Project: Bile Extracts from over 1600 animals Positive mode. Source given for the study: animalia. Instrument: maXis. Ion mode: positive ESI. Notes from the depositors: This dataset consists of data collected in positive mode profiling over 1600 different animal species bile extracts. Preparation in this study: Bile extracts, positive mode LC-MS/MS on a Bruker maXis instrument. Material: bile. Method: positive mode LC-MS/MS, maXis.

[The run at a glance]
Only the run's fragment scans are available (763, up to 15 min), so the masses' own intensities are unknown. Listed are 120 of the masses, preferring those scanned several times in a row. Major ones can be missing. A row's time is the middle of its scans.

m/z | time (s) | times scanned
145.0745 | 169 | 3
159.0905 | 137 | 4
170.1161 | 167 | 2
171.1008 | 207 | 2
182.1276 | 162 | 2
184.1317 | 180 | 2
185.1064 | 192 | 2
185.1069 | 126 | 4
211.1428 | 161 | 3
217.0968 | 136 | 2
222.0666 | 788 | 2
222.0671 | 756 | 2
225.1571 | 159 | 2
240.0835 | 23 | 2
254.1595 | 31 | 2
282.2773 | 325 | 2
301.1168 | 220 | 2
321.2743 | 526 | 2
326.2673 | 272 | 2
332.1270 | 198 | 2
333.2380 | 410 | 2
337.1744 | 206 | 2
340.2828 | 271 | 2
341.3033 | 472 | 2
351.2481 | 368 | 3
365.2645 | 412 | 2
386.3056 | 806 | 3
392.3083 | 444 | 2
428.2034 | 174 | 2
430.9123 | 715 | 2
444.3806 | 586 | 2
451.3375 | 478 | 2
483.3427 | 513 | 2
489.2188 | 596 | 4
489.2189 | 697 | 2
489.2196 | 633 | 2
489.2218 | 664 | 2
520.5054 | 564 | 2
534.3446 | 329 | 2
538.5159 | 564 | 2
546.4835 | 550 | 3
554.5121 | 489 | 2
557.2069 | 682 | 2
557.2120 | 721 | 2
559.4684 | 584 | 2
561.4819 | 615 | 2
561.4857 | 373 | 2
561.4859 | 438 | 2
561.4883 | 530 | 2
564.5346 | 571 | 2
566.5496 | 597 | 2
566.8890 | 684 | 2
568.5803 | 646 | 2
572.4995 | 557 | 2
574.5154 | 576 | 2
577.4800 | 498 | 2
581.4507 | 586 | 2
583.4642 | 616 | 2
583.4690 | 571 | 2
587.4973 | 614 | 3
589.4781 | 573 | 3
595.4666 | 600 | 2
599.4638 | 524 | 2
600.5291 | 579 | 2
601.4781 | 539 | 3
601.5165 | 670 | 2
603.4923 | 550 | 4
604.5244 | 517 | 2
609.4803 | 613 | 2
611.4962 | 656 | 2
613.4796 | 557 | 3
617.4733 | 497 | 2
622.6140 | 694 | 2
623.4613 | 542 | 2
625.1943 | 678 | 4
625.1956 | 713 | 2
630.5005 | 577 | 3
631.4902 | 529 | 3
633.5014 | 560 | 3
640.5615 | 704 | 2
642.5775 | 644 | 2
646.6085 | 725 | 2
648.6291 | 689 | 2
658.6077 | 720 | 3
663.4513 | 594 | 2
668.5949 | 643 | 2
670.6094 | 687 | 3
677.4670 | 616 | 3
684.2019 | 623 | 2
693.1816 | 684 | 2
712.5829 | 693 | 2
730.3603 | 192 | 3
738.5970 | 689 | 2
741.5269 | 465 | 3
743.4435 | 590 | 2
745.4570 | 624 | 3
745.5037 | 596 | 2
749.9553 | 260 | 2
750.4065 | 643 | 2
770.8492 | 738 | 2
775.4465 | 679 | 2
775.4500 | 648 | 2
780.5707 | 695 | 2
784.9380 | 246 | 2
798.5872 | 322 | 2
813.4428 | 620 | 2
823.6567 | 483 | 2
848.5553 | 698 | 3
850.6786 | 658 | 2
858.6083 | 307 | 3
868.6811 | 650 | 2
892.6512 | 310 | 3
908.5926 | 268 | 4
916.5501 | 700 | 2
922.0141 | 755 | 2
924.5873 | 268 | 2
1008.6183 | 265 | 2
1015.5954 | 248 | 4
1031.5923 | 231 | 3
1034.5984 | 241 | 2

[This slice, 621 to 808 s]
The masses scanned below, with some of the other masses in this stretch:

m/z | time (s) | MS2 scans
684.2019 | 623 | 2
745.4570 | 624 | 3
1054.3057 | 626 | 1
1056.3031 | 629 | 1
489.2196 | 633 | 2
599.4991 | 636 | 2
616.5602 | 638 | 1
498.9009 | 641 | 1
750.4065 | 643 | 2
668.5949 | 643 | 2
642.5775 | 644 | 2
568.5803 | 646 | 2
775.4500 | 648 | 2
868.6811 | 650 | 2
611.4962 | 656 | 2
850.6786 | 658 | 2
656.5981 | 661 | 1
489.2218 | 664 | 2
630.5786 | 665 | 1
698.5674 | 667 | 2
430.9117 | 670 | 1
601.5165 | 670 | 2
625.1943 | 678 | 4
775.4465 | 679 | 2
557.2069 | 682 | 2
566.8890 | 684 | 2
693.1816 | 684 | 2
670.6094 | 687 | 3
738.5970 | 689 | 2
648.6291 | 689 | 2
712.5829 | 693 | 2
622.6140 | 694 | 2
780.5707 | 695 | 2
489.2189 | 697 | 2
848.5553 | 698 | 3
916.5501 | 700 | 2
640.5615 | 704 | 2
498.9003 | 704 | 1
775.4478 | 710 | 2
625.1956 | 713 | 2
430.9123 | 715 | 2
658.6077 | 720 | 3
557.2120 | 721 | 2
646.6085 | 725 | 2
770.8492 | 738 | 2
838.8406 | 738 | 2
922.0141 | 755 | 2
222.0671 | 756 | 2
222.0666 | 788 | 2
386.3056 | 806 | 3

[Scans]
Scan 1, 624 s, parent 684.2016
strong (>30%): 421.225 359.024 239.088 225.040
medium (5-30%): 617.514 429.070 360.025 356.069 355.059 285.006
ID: Reads as siloxane background ion. This scan alone may not settle the call.

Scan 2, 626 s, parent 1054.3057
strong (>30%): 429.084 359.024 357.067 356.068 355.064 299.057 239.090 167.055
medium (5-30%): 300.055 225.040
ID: Reads as siloxane background ion.

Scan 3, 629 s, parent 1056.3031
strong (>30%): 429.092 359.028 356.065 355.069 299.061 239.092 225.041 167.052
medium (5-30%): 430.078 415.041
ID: Reads as siloxane background ion.

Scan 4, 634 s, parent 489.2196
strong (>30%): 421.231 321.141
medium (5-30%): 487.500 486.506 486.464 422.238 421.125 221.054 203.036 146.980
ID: Formula candidates: C23H34N2NaO8+ 0.09. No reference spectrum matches.

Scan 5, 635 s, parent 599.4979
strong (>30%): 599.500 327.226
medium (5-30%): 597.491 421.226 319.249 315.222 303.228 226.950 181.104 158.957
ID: Best ion formula, uncertain: C37H68NaO4+. This scan alone may not settle the call.

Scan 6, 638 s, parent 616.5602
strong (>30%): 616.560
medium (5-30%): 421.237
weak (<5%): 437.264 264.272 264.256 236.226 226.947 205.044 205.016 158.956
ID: Best ion formula, uncertain: C40H74NO3+. This scan alone may not settle the call.

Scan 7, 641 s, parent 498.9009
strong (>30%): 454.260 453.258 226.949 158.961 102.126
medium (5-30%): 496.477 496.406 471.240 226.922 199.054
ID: Reads as salt cluster ion. This scan alone may not settle the call.

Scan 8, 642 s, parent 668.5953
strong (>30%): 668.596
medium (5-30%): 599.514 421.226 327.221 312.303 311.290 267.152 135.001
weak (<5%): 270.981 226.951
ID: Best ion formula, uncertain: C42H79NNaO3+. This ion alone may not settle the call.

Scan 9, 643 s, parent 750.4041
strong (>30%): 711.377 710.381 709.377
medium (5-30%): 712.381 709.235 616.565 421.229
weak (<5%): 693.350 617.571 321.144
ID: Formula candidates: C39H60NO13+ 0.11. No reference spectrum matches.

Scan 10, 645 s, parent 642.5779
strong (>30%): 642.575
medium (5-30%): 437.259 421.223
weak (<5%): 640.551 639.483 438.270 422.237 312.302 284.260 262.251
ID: Best ion formula, uncertain: C42H76NO3+. This scan alone may not settle the call.

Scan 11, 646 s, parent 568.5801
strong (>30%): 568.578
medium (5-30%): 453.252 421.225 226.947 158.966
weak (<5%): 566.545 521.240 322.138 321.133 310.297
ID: Reads as inorganic or metal-containing ion. This scan alone may not settle the call.

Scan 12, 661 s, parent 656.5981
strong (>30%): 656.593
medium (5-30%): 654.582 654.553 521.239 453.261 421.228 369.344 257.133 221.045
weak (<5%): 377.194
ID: Best ion formula, uncertain: C41H79NNaO3+. This ion alone may not settle the call.

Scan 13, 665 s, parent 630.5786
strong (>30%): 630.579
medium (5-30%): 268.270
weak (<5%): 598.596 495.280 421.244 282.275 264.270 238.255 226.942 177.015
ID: Best ion formula, uncertain: C41H76NO3+. This scan alone may not settle the call.

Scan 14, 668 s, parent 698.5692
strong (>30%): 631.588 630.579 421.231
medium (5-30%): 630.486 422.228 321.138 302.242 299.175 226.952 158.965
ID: Reads as inorganic or metal-containing ion.

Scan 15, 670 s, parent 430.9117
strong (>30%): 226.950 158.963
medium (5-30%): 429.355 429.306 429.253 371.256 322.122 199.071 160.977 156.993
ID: Reads as salt cluster ion.

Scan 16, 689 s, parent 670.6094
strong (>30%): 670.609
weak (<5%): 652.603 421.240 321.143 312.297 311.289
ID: Ion formula C42H81NNaO3+; adduct and structure open. This ion alone may not settle the call.

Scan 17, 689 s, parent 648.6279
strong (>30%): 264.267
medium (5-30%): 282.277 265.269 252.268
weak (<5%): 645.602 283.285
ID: Level 3: Cer 18:1;O2/24:1 | C42H81NO3 | [M+H]+.
Fragment ions:
  282.277 = C18H36NO+
  264.267 = C18H34N+
  252.268 = C17H34N+

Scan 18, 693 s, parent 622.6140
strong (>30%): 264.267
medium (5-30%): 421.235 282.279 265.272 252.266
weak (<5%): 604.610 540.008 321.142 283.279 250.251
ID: Cer 18:1;O2/22:0, C40H79NO3, [M+H]+; ceramide by its class-specific fragments.
Fragment ions:
  282.279 = C18H36NO+
  264.267 = C18H34N+
  252.266 = C17H34N+

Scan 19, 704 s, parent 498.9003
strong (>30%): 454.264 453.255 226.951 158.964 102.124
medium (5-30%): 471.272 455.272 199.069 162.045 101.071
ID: Reads as salt cluster ion. This scan alone may not settle the call.

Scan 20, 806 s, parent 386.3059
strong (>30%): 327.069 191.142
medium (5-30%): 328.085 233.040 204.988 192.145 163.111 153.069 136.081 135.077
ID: [M+NH4]+ of C25H36O2; best candidate, uncertain: 2,2'-Methylenebis(6-tert-butyl-4-ethylphenol), CCc1cc(Cc2cc(CC)cc(C(C)(C)C)c2O)c(O)c(C(C)(C)C)c1. Class: Benzene and substituted derivatives.
Fragment ions:
  191.142 = C13H19O+ (loss of C12H21NO)
  163.111 = C11H15O+
  153.069 = C12H9+
Candidates for C25H36O2 [M+NH4]+, with the chance of each:
  2,2'-Methylenebis(6-tert-butyl-4-ethylphenol), CCc1cc(Cc2cc(CC)cc(C(C)(C)C)c2O)c(O)c(C(C)(C)C)c1, p=0.53
  Cc1cc(C(C)(C)C)c(O)c(C)c1Cc1c(C)cc(C(C)(C)C)c(O)c1C, p=0.09
  something else, p=0.38

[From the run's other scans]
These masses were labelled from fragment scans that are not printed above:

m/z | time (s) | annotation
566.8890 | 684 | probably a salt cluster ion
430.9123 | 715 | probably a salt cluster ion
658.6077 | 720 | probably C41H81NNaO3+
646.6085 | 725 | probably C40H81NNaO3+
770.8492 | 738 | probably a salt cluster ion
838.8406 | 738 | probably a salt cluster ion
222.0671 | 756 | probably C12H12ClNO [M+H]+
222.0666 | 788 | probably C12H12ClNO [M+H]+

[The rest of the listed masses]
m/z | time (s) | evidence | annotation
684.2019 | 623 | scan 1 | probably a siloxane background ion
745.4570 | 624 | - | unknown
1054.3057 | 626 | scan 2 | probably a siloxane background ion
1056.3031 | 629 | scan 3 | probably a siloxane background ion
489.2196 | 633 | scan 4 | unknown
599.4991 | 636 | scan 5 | tentatively C37H68NaO4+
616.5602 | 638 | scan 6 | tentatively C40H74NO3+
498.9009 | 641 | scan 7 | probably a salt cluster ion
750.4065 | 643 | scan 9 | unknown
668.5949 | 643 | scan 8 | tentatively C42H79NNaO3+
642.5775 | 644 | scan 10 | tentatively C42H76NO3+
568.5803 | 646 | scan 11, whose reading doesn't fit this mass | unknown
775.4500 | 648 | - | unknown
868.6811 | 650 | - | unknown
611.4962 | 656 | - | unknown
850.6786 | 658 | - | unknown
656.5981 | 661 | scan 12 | tentatively C41H79NNaO3+
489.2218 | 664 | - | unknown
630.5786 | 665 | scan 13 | tentatively C41H76NO3+
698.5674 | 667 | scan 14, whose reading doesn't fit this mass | unknown
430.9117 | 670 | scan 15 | probably a salt cluster ion
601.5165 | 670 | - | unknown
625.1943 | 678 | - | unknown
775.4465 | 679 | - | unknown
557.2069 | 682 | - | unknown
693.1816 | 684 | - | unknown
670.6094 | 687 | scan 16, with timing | probably [M+Na]+ of the molecule that gives 648.6291 (Cer 18:1;O2/24:1)
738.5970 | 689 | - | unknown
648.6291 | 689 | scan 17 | Cer 18:1;O2/24:1, C42H81NO3 [M+H]+
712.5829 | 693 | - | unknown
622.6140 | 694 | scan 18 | Cer 18:1;O2/22:0, C40H79NO3 [M+H]+
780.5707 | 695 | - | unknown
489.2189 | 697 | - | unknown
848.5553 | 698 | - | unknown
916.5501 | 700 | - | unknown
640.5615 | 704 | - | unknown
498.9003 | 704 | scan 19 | probably a salt cluster ion
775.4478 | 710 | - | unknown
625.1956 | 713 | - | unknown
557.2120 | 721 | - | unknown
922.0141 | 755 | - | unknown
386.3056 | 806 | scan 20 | tentatively 2,2'-Methylenebis(6-tert-butyl-4-ethylphenol), C25H36O2 [M+NH4]+, usually a lab contaminant

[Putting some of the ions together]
- At 689 s, 2 masses probably come from one molecule, Cer 18:1;O2/24:1 (C42H81NO3): 648.6291 [M+H]+ and 670.6094 [M+Na]+.